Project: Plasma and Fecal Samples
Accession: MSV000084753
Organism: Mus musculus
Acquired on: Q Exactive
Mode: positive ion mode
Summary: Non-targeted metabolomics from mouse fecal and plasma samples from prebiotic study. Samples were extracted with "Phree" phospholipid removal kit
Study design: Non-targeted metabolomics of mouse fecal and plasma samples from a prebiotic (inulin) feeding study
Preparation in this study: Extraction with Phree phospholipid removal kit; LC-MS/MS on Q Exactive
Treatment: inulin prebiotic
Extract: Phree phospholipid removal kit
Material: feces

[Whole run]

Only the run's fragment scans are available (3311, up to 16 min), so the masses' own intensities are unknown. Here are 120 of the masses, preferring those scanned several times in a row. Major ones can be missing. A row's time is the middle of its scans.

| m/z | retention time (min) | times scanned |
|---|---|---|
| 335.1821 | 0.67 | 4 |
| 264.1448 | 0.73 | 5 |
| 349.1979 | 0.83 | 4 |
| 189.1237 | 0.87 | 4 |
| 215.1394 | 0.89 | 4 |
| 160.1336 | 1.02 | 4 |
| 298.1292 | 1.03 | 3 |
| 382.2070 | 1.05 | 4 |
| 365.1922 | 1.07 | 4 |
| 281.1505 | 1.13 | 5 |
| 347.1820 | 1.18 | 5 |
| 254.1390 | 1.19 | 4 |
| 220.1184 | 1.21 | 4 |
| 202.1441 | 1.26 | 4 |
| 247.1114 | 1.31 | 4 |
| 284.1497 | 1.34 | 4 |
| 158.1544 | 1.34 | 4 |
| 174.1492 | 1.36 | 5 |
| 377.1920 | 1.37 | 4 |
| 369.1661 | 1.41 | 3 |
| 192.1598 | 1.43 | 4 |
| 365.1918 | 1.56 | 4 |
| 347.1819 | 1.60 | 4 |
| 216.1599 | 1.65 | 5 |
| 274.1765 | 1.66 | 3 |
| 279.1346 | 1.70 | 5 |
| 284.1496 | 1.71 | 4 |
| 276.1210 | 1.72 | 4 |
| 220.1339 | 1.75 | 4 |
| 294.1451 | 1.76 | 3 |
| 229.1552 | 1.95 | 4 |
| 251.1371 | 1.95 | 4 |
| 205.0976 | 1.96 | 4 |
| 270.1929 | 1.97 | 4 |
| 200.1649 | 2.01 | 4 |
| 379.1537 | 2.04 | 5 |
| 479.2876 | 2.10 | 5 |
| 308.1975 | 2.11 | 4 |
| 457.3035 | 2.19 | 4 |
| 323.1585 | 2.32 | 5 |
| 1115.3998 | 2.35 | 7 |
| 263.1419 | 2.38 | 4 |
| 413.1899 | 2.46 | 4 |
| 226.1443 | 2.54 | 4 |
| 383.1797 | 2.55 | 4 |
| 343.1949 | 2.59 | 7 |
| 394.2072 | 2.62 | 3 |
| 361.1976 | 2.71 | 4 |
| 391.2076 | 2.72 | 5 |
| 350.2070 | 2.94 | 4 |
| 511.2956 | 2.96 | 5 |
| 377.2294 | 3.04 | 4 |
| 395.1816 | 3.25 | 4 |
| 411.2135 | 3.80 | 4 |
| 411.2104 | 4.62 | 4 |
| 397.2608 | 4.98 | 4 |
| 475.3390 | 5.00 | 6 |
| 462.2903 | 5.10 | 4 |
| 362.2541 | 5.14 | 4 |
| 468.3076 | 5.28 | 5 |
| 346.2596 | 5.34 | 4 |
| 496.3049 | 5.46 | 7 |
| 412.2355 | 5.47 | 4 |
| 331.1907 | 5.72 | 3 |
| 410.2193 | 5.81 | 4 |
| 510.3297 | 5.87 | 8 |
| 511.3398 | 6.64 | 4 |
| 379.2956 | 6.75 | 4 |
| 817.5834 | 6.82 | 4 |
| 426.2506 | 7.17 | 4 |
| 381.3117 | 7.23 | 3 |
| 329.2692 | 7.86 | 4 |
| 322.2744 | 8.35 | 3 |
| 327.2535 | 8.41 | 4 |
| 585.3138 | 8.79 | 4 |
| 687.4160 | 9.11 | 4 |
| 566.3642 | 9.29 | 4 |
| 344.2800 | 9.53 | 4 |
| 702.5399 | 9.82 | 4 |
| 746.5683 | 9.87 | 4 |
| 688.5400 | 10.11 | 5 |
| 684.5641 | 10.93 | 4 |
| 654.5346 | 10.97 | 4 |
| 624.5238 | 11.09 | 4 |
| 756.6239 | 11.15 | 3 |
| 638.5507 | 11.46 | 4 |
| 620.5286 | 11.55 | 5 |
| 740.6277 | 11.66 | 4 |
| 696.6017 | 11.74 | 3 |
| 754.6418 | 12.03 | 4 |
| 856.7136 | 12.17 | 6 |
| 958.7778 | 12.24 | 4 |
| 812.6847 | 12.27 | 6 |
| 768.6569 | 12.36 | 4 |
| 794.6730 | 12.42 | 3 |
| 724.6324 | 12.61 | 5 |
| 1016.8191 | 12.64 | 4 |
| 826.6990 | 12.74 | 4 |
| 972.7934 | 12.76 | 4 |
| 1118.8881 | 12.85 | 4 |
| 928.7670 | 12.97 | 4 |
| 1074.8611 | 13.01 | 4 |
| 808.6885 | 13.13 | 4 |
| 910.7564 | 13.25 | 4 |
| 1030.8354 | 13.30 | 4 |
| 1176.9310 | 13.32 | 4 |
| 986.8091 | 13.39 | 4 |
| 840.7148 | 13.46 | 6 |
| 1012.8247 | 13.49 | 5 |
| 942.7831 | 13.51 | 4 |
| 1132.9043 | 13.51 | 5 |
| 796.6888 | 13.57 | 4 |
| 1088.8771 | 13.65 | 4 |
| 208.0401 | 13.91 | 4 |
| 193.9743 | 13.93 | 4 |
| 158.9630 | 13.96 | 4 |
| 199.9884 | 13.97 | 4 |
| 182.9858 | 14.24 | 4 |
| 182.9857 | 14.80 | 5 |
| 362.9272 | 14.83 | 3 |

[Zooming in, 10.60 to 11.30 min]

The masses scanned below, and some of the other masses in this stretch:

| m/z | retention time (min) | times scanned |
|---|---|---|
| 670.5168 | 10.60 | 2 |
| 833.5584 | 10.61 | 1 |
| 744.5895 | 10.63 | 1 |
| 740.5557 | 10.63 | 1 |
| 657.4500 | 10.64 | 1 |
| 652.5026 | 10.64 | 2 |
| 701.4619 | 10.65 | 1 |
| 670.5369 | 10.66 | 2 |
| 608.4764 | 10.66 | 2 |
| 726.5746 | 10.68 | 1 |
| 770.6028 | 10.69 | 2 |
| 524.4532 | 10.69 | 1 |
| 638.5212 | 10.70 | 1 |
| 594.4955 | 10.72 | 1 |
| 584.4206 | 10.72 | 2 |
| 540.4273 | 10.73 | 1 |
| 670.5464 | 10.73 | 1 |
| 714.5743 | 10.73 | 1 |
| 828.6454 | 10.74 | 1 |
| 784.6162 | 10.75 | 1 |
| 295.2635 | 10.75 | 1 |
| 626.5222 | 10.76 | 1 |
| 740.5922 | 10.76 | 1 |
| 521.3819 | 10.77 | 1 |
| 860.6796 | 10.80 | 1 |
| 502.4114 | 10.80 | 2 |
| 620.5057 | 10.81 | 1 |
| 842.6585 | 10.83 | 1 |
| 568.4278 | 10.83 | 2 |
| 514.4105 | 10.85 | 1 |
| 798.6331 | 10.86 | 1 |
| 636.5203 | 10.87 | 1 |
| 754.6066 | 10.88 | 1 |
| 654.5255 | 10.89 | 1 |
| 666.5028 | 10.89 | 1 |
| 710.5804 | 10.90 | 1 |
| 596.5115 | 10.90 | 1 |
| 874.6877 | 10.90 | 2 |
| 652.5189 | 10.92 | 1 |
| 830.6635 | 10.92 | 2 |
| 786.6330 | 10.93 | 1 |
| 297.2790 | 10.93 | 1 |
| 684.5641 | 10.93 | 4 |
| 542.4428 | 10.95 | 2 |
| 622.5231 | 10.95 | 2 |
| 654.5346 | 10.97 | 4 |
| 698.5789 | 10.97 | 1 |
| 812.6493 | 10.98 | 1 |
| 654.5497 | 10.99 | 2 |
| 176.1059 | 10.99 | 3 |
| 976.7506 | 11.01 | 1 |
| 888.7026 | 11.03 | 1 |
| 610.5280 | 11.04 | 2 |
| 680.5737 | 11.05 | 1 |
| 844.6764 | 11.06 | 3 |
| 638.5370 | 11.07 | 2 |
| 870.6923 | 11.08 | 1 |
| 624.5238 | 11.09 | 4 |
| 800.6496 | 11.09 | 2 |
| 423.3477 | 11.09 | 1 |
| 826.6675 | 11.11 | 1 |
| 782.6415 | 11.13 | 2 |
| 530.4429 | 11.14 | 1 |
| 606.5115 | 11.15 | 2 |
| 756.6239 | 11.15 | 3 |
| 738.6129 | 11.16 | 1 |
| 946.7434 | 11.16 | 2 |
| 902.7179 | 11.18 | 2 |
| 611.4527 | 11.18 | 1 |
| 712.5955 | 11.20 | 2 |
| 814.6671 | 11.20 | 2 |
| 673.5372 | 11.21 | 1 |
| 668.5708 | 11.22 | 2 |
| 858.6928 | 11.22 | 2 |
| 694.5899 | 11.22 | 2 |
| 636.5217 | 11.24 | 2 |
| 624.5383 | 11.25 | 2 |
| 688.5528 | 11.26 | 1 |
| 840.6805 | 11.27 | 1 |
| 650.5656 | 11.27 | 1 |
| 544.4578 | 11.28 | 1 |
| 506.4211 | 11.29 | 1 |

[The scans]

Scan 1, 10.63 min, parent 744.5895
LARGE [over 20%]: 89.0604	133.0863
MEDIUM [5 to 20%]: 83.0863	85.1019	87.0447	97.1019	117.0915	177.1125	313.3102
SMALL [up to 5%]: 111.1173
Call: [M+NH4]+ of C38H78O12; a weak lead is CCCCCCCCCCCCCCCCOCCOCCOCCOCCOCCOCCOCCOCCOCCOCCOCCO or something close to it. Confidence 0.62. Class: Organooxygen compounds.
Annotated peaks: 83.0863 = C6H11+; 85.1019 = C6H13+; 87.0447 = C4H7O2+; 89.0604 = C4H9O2+; 97.1019 = C7H13+; 111.1173 = C8H15+; 117.0915 = C6H13O2+; 133.0863 = C6H13O3+; 177.1125 = C8H17O4+; 313.3102 = C20H41O2+

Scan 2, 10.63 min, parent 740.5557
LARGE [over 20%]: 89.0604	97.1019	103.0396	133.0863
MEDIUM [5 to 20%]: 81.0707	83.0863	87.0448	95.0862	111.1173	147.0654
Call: [M+NH4]+ of C38H74O12; a weak lead is CCCCCCCCC=CCCCCCCCCOCCOCCOCCOCCOCCOCCOCCOCCOCCOCC(=O)O or something close to it. Confidence 0.53.
Annotated peaks: 81.0707 = C6H9+; 83.0863 = C6H11+; 87.0448 = C4H7O2+; 89.0604 = C4H9O2+; 95.0862 = C7H11+; 97.1019 = C7H13+; 103.0396 = C4H7O3+; 111.1173 = C8H15+; 133.0863 = C6H13O3+; 147.0654 = C6H11O4+

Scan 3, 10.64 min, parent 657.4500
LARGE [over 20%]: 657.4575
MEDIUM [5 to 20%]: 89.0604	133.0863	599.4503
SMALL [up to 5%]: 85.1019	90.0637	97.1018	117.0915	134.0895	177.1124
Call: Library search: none. No formula scored well. Small ions: 133.0863 C6H13O3+, 117.0915 C6H13O2+, 97.1018 C7H13+, 89.0604 C4H9O2+, 85.1019 C6H13+.

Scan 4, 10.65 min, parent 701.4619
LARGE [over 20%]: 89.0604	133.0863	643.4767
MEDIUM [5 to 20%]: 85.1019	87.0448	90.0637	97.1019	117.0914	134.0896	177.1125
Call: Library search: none. No formula scored well. Small ions: 133.0863 C6H13O3+, 117.0914 C6H13O2+, 97.1019 C7H13+, 89.0604 C4H9O2+, 87.0448 C4H7O2+, 85.1019 C6H13+.

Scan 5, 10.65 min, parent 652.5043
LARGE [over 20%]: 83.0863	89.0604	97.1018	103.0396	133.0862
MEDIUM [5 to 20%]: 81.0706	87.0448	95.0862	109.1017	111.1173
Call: Likely formula C34H66O10 ([M+NH4]+, ion C34H70NO10+). Confidence 0.86.
Chance of each structure for C34H66O10 [M+NH4]+: CCCCCCCCC=CCCCCCCCCOCCOCCOCCOCCOCCOCCOCCOCC(=O)O (in silico) 0.21; none of these 0.79
Annotated peaks: 81.0706 = C6H9+; 83.0863 = C6H11+; 87.0448 = C4H7O2+; 95.0862 = C7H11+; 97.1018 = C7H13+; 103.0396 = C4H7O3+; 109.1017 = C8H13+; 111.1173 = C8H15+

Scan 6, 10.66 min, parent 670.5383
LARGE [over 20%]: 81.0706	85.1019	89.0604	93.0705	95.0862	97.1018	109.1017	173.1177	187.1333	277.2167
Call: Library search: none. No formula scored well. Small ions: 109.1017 C8H13+, 97.1018 C7H13+, 95.0862 C7H11+, 93.0705 C7H9+, 89.0604 C4H9O2+, 85.1019 C6H13+, 81.0706 C6H9+.

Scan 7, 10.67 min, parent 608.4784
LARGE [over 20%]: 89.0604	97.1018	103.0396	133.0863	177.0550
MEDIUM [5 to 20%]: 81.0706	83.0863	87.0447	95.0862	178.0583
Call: Tentative composition C32H66NO9+. Confidence 0.71.
Chance of each structure for C32H62O9 [M+NH4]+: CCCCCCCCC=CCCCCCCCCOCCOCCOCCOCCOCCOCCOCC(=O)O (in silico) 0.21; none of these 0.79
Annotated peaks: 81.0706 = C6H9+; 83.0863 = C6H11+; 87.0447 = C4H7O2+; 95.0862 = C7H11+; 97.1018 = C7H13+; 103.0396 = C4H7O3+; 177.0550 = C10H9O3+

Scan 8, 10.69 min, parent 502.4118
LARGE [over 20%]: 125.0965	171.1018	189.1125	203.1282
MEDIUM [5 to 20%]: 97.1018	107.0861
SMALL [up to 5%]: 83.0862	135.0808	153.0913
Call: Likely formula C28H52O6 ([M+NH4]+, ion C28H56NO6+). Confidence 0.94.
Annotated peaks: 83.0862 = C6H11+; 97.1018 = C7H13+; 107.0861 = C8H11+; 125.0965 = C8H13O+; 135.0808 = C9H11O+; 153.0913 = C9H13O2+; 171.1018 = C9H15O3+; 189.1125 = C9H17O4+; 203.1282 = C10H19O4+

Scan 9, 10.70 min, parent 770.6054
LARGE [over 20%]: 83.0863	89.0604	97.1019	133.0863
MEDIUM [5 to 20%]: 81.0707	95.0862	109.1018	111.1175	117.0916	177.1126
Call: Tentative composition C42H86NNaO7P+. The call may need more than this one scan. Confidence 0.58.
Annotated peaks: 81.0707 = C6H9+; 83.0863 = C6H11+; 95.0862 = C7H11+; 97.1019 = C7H13+; 109.1018 = C8H13+; 111.1175 = C8H15+; 117.0916 = C6H13O2+

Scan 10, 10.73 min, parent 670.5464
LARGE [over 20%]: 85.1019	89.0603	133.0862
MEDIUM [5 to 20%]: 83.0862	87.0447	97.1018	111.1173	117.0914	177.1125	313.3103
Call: Likely formula C35H72O10 ([M+NH4]+, ion C35H76NO10+). Confidence 0.95.
Chance of each structure for C35H72O10 [M+NH4]+: CCCCCCCCCCCCCCCCOCCOCCOCCOCCOCCOCCOCCOCCOCCOC 0.09; CCCCCCCCCCCCCCCCOCCOCCOCCOCCCOCCOCCOCCOCCOCCO (in silico) 0.03; none of these 0.88
Annotated peaks: 83.0862 = C6H11+; 85.1019 = C6H13+; 87.0447 = C4H7O2+; 97.1018 = C7H13+; 111.1173 = C8H15+; 117.0914 = C6H13O2+; 313.3103 = C20H41O2+

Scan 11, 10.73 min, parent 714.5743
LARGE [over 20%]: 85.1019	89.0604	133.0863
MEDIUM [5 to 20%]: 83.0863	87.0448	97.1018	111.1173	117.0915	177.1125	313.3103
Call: [M+NH4]+ of C37H76O11; a weak lead is CCCCCCCCCCCCCCCCCOCCOCCOCCOCCOCCOCCOCCOCCOCCOCCO or something close to it. Confidence 0.51.
Annotated peaks: 83.0863 = C6H11+; 85.1019 = C6H13+; 87.0448 = C4H7O2+; 97.1018 = C7H13+; 111.1173 = C8H15+; 117.0915 = C6H13O2+; 313.3103 = C20H41O2+

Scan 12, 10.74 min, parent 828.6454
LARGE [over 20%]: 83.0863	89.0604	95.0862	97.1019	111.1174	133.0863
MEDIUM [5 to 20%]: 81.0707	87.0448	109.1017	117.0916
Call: Tentative composition C43H90NO13+. This ion alone may not settle the call. Confidence 0.61.
Annotated peaks: 81.0707 = C6H9+; 83.0863 = C6H11+; 87.0448 = C4H7O2+; 89.0604 = C4H9O2+; 95.0862 = C7H11+; 97.1019 = C7H13+; 109.1017 = C8H13+; 111.1174 = C8H15+; 117.0916 = C6H13O2+; 133.0863 = C6H13O3+

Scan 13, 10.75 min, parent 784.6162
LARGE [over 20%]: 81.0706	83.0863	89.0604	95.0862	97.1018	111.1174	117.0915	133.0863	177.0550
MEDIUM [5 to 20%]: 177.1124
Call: Tentative composition C41H86NO12+. This ion alone may not settle the call. Confidence 0.61.
Annotated peaks: 81.0706 = C6H9+; 83.0863 = C6H11+; 95.0862 = C7H11+; 97.1018 = C7H13+; 111.1174 = C8H15+; 117.0915 = C6H13O2+; 177.0550 = C10H9O3+

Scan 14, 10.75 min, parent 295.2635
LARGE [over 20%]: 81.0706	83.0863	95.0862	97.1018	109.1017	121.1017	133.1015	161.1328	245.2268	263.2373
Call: Composition C19H35O2+; not identified further. Confidence 1.00.
Annotated peaks: 81.0706 = C6H9+; 83.0863 = C6H11+; 95.0862 = C7H11+; 97.1018 = C7H13+; 109.1017 = C8H13+; 121.1017 = C9H13+; 133.1015 = C10H13+; 161.1328 = C12H17+; 245.2268 = C18H29+; 263.2373 = C18H31O+ (CH4O lost)

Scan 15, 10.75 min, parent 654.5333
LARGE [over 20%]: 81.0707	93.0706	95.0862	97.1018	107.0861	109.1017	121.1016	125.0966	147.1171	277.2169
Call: Likely formula C38H68O7 ([M+NH4]+, ion C38H72NO7+). Confidence 0.75.
Annotated peaks: 81.0707 = C6H9+; 93.0706 = C7H9+; 95.0862 = C7H11+; 97.1018 = C7H13+; 107.0861 = C8H11+; 109.1017 = C8H13+; 121.1016 = C9H13+; 125.0966 = C8H13O+; 147.1171 = C11H15+; 277.2169 = C18H29O2+

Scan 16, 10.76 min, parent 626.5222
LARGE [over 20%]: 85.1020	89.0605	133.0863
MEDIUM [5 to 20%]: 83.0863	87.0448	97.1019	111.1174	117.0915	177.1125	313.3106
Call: Likely formula C33H68O9 ([M+NH4]+, ion C33H72NO9+). Confidence 0.98. Class: Organooxygen compounds.
Chance of each structure for C33H68O9 [M+NH4]+: CCCCCCCCCCCCCCCCOCCOCCOCCOCCOCCOCCOCCOCCOC 0.10; CCCCCCCCCCCCCCCCCOCCOCCOCCOCCOCCOCCOCCOCCO 0.05; none of these 0.85
Annotated peaks: 83.0863 = C6H11+; 85.1020 = C6H13+; 87.0448 = C4H7O2+; 97.1019 = C7H13+; 111.1174 = C8H15+; 117.0915 = C6H13O2+; 313.3106 = C20H41O2+

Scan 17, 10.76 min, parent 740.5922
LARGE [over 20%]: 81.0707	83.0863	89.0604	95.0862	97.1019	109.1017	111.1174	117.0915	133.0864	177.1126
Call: Tentative composition C39H82NO11+. Confidence 0.56.
Annotated peaks: 81.0707 = C6H9+; 83.0863 = C6H11+; 95.0862 = C7H11+; 97.1019 = C7H13+; 109.1017 = C8H13+; 111.1174 = C8H15+; 117.0915 = C6H13O2+

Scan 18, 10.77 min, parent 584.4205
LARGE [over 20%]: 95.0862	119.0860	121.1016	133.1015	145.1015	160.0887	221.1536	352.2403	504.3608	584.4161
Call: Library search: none. No formula scored well. Small ions: 145.1015 C11H13+, 133.1015 C10H13+, 121.1016 C9H13+, 119.0860 C9H11+, 95.0862 C7H11+.

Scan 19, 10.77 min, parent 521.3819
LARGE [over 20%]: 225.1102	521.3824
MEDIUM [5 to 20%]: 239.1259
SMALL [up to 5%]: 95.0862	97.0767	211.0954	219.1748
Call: Tentative composition C29H54NaO6+. Confidence 0.71.
Annotated peaks: 95.0862 = C7H11+; 211.0954 = C9H16NaO4+; 219.1748 = C15H23O+; 225.1102 = C10H18NaO4+; 239.1259 = C11H20NaO4+; 521.3824 = C29H54NaO6+ precursor

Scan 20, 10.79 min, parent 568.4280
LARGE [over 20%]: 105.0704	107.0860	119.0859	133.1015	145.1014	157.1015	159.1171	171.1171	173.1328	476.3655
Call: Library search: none. Formula candidates: C36H59NO2P+ 0.13. Small ions: 173.1328 C13H17+, 171.1171 C13H15+, 159.1171 C12H15+, 157.1015 C12H13+, 145.1014 C11H13+, 133.1015 C10H13+, 119.0859 C9H11+, 107.0860 C8H11+, 105.0704 C8H9+.

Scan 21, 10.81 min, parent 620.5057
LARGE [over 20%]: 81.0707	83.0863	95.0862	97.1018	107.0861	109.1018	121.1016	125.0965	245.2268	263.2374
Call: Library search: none. Formula candidates: C41H66NO3+ 0.78. Assuming C41H66NO3+: fragments: 263.2374 C18H31O+, 245.2268 C18H29+, 125.0965 C8H13O+, 121.1016 C9H13+, 109.1018 C8H13+, 107.0861 C8H11+, 97.1018 C7H13+, 95.0862 C7H11+, 83.0863 C6H11+, 81.0707 C6H9+.

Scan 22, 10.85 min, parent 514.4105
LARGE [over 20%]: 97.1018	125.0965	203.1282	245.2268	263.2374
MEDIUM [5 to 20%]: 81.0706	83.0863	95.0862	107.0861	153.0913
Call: Composition C29H56NO6+; not identified further. Confidence 0.99. Class: Fatty Acyls.
Annotated peaks: 81.0706 = C6H9+; 83.0863 = C6H11+; 95.0862 = C7H11+; 97.1018 = C7H13+; 107.0861 = C8H11+; 125.0965 = C8H13O+; 153.0913 = C9H13O2+; 203.1282 = C10H19O4+; 245.2268 = C18H29+; 263.2374 = C18H31O+

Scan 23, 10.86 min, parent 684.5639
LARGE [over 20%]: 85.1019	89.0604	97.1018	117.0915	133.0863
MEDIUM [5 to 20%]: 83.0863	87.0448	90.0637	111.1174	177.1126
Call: Likely formula C36H74O10 ([M+NH4]+, ion C36H78NO10+). Confidence 0.93.
Annotated peaks: 83.0863 = C6H11+; 85.1019 = C6H13+; 87.0448 = C4H7O2+; 97.1018 = C7H13+; 111.1174 = C8H15+; 117.0915 = C6H13O2+

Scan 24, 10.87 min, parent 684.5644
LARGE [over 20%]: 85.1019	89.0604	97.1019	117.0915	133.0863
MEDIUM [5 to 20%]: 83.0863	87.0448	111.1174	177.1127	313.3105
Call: [M+NH4]+ of C36H74O10; a weak lead is CCCCCCCCCCCCCCCCCCOCCOCCOCCOCCOCCOCCOCCOCCOCCO or something close to it. Confidence 0.52.
Annotated peaks: 83.0863 = C6H11+; 85.1019 = C6H13+; 87.0448 = C4H7O2+; 97.1019 = C7H13+; 111.1174 = C8H15+; 117.0915 = C6H13O2+; 313.3105 = C20H41O2+

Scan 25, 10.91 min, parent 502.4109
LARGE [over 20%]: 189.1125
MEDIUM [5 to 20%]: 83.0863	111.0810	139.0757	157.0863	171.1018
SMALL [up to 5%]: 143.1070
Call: Composition C28H56NO6+; not identified further. Confidence 1.00.
Annotated peaks: 83.0863 = C6H11+; 111.0810 = C7H11O+; 139.0757 = C8H11O2+; 143.1070 = C8H15O2+; 157.0863 = C8H13O3+; 171.1018 = C9H15O3+; 189.1125 = C9H17O4+

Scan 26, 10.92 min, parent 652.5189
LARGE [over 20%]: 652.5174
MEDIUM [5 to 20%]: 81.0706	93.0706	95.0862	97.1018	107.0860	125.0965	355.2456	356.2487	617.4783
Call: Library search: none. No formula scored well. Small ions: 125.0965 C8H13O+, 107.0860 C8H11+, 97.1018 C7H13+, 95.0862 C7H11+, 93.0706 C7H9+, 81.0706 C6H9+.

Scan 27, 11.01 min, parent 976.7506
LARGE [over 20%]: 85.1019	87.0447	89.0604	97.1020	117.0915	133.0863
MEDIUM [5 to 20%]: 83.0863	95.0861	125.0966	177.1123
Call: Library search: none. No formula scored well. Small ions: 133.0863 C6H13O3+, 125.0966 C8H13O+, 117.0915 C6H13O2+, 97.1020 C7H13+, 95.0861 C7H11+, 89.0604 C4H9O2+, 87.0447 C4H7O2+, 85.1019 C6H13+, 83.0863 C6H11+.

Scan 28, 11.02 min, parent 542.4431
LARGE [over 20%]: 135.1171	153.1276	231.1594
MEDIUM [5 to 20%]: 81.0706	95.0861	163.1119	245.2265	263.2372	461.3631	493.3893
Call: Composition C31H60NO6+; not identified further. Confidence 0.99.
Annotated peaks: 81.0706 = C6H9+; 95.0861 = C7H11+; 135.1171 = C10H15+; 153.1276 = C10H17O+; 163.1119 = C11H15O+; 231.1594 = C12H23O4+; 245.2265 = C18H29+; 263.2372 = C18H31O+; 461.3631 = C29H49O4+; 493.3893 = C30H53O5+

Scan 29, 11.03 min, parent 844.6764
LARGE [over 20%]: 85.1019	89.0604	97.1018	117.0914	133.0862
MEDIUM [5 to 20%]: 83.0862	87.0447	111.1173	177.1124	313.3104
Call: Likely formula C44H90O13 ([M+NH4]+, ion C44H94NO13+). Confidence 0.94.
Chance of each structure for C44H90O13 [M+NH4]+: CCCCCCCCCCCCCCOCC(C)OCC(C)OCC(C)OCC(C)OCC(C)OCC(C)OCCOCCOCCOCCOCCOCCO 0.11; none of these 0.89
Annotated peaks: 83.0862 = C6H11+; 85.1019 = C6H13+; 87.0447 = C4H7O2+; 97.1018 = C7H13+; 111.1173 = C8H15+; 117.0914 = C6H13O2+; 313.3104 = C20H41O2+

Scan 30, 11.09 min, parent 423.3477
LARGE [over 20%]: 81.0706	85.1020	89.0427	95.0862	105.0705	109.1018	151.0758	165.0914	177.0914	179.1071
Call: Tentative composition C26H47O4+. Confidence 0.78.
Annotated peaks: 81.0706 = C6H9+; 85.1020 = C6H13+; 95.0862 = C7H11+; 105.0705 = C8H9+; 109.1018 = C8H13+; 151.0758 = C9H11O2+; 165.0914 = C10H13O2+; 177.0914 = C11H13O2+; 179.1071 = C11H15O2+

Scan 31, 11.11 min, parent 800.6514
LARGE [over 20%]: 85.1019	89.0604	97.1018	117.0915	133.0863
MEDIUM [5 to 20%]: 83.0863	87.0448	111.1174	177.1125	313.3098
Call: Likely formula C42H86O12 ([M+NH4]+, ion C42H90NO12+). Confidence 0.92.
Chance of each structure for C42H86O12 [M+NH4]+: CCCCCCCCCCCCCCOCC(C)OCC(C)OCC(C)OCC(C)OCC(C)OCC(C)OCCOCCOCCOCCOCCO 0.25; none of these 0.75
Annotated peaks: 83.0863 = C6H11+; 85.1019 = C6H13+; 87.0448 = C4H7O2+; 97.1018 = C7H13+; 111.1174 = C8H15+; 117.0915 = C6H13O2+; 313.3098 = C20H41O2+

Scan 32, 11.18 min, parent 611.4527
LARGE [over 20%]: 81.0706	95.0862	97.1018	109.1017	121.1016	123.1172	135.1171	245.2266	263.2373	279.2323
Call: Tentative composition C35H63O8+. Confidence 0.55.
Annotated peaks: 81.0706 = C6H9+; 95.0862 = C7H11+; 97.1018 = C7H13+; 109.1017 = C8H13+; 121.1016 = C9H13+; 123.1172 = C9H15+; 135.1171 = C10H15+; 245.2266 = C18H29+; 263.2373 = C18H31O+; 279.2323 = C18H31O2+

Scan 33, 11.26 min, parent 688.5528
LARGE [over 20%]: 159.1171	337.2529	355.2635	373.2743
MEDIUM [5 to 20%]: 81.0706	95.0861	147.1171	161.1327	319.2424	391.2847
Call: Likely formula C42H70O6 ([M+NH4]+, ion C42H74NO6+). Confidence 0.98. Class: Steroids and steroid derivatives.
Chance of each structure for C42H70O6 [M+NH4]+: cholic acid-C18:2, CCCCCC=CCC=CCCCCCCCC(=O)OC1CCC2(C)C(C1)CC(O)C1C2CC(O)C2(C)C(C(C)CCC(=O)O)CCC12 0.24; none of these 0.76
Annotated peaks: 81.0706 = C6H9+; 95.0861 = C7H11+; 147.1171 = C11H15+; 159.1171 = C12H15+; 161.1327 = C12H17+; 319.2424 = C24H31+; 337.2529 = C24H33O+; 355.2635 = C24H35O2+; 373.2743 = C24H37O3+; 391.2847 = C24H39O4+

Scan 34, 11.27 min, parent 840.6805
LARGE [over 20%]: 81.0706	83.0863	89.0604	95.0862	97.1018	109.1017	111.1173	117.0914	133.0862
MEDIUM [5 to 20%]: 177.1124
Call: Tentative composition C45H94NO12+. This ion alone may not settle the call. Confidence 0.60.
Annotated peaks: 81.0706 = C6H9+; 83.0863 = C6H11+; 95.0862 = C7H11+; 97.1018 = C7H13+; 109.1017 = C8H13+; 111.1173 = C8H15+; 117.0914 = C6H13O2+

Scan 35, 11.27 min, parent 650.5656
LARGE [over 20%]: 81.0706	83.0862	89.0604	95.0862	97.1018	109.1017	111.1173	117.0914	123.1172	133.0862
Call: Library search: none. No formula scored well. Small ions: 123.1172 C9H15+, 117.0914 C6H13O2+, 111.1173 C8H15+, 109.1017 C8H13+, 97.1018 C7H13+, 95.0862 C7H11+, 89.0604 C4H9O2+, 83.0862 C6H11+, 81.0706 C6H9+.

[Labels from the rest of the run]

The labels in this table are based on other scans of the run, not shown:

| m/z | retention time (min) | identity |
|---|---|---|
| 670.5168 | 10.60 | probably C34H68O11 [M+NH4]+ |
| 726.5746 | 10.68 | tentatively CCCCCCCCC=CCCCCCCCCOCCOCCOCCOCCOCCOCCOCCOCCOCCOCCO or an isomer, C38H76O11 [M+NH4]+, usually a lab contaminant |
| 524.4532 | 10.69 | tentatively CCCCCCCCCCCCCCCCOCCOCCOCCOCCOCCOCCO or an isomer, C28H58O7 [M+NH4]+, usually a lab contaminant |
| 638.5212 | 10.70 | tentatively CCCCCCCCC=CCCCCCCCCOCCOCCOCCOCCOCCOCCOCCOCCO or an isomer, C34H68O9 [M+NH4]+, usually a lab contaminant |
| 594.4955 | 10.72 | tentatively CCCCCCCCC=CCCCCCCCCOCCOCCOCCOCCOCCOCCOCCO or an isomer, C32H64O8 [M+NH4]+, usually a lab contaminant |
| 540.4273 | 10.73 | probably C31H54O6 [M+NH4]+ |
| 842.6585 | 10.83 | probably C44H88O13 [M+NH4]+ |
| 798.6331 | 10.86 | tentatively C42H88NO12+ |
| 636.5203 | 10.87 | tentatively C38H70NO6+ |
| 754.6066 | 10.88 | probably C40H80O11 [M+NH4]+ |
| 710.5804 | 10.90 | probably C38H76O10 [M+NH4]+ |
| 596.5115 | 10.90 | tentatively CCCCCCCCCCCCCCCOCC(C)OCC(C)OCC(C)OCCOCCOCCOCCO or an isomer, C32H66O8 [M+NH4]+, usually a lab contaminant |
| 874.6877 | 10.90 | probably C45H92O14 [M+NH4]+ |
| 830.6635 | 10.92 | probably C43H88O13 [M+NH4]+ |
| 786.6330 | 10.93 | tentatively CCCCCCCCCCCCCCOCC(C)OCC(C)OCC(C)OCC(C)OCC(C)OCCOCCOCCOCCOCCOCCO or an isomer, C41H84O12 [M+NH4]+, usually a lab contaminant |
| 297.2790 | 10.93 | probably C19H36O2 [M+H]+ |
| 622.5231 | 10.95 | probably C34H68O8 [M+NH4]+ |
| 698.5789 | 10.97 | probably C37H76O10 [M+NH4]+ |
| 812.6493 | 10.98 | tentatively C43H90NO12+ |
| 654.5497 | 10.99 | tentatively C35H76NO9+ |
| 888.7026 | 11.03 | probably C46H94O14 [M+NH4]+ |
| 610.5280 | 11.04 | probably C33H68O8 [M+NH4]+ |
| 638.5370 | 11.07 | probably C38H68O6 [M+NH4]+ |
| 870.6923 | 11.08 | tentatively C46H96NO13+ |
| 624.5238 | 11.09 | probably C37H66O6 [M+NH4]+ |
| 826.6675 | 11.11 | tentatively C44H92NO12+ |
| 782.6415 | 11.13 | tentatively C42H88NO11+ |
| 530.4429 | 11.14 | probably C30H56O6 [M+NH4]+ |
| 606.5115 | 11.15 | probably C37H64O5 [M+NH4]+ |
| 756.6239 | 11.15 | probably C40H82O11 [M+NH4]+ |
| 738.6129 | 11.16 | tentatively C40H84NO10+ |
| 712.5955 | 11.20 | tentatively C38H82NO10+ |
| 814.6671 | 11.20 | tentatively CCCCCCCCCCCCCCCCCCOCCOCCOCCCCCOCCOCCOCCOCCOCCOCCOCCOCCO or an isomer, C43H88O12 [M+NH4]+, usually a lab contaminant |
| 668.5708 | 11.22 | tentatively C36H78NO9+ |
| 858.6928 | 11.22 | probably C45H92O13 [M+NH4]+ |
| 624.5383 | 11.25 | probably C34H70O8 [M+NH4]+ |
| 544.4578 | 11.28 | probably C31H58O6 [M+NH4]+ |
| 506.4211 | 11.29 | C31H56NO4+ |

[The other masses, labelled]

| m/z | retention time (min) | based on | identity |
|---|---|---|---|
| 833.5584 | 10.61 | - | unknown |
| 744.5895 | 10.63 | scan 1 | tentatively CCCCCCCCCCCCCCCCOCCOCCOCCOCCOCCOCCOCCOCCOCCOCCOCCO or an isomer, C38H78O12 [M+NH4]+, usually a lab contaminant |
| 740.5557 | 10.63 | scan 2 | tentatively CCCCCCCCC=CCCCCCCCCOCCOCCOCCOCCOCCOCCOCCOCCOCCOCC(=O)O or an isomer, C38H74O12 [M+NH4]+, usually a lab contaminant |
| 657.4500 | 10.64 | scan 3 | unknown |
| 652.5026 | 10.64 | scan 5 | probably C34H66O10 [M+NH4]+ |
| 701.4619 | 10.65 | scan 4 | unknown |
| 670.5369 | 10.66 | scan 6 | unknown |
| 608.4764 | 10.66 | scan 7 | tentatively C32H66NO9+ |
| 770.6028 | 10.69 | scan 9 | tentatively C42H86NNaO7P+ |
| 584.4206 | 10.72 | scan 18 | unknown |
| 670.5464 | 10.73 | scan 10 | probably C35H72O10 [M+NH4]+ |
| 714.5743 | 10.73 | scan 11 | tentatively CCCCCCCCCCCCCCCCCOCCOCCOCCOCCOCCOCCOCCOCCOCCOCCO or an isomer, C37H76O11 [M+NH4]+, usually a lab contaminant |
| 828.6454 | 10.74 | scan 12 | tentatively C43H90NO13+ |
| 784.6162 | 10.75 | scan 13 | tentatively C41H86NO12+ |
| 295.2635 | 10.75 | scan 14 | C19H35O2+ |
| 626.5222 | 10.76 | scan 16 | probably C33H68O9 [M+NH4]+ |
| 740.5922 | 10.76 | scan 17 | tentatively C39H82NO11+ |
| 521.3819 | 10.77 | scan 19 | tentatively C29H54NaO6+ |
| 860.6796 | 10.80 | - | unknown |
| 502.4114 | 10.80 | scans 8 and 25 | probably C28H52O6 [M+NH4]+ |
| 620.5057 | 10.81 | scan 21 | unknown |
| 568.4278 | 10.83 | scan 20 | unknown |
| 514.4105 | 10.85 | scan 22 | C29H56NO6+ |
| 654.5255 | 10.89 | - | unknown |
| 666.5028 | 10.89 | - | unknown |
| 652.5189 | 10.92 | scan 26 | unknown |
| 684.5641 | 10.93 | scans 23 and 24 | tentatively CCCCCCCCCCCCCCCCCCOCCOCCOCCOCCOCCOCCOCCOCCOCCO or an isomer, C36H74O10 [M+NH4]+, usually a lab contaminant |
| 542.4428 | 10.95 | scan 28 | C31H60NO6+ |
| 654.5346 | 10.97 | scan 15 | probably C38H68O7 [M+NH4]+ |
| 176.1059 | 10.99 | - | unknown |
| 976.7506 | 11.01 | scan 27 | unknown |
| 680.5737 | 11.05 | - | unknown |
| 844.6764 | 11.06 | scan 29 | probably C44H90O13 [M+NH4]+ |
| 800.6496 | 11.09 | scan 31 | probably C42H86O12 [M+NH4]+ |
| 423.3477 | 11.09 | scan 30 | tentatively C26H47O4+ |
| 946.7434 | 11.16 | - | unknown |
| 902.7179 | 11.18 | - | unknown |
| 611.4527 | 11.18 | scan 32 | tentatively C35H63O8+ |
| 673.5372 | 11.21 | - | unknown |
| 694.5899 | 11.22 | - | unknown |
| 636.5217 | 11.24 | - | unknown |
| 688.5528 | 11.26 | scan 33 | probably C42H70O6 [M+NH4]+ |
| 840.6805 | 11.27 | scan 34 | tentatively C45H94NO12+ |
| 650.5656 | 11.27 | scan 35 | unknown |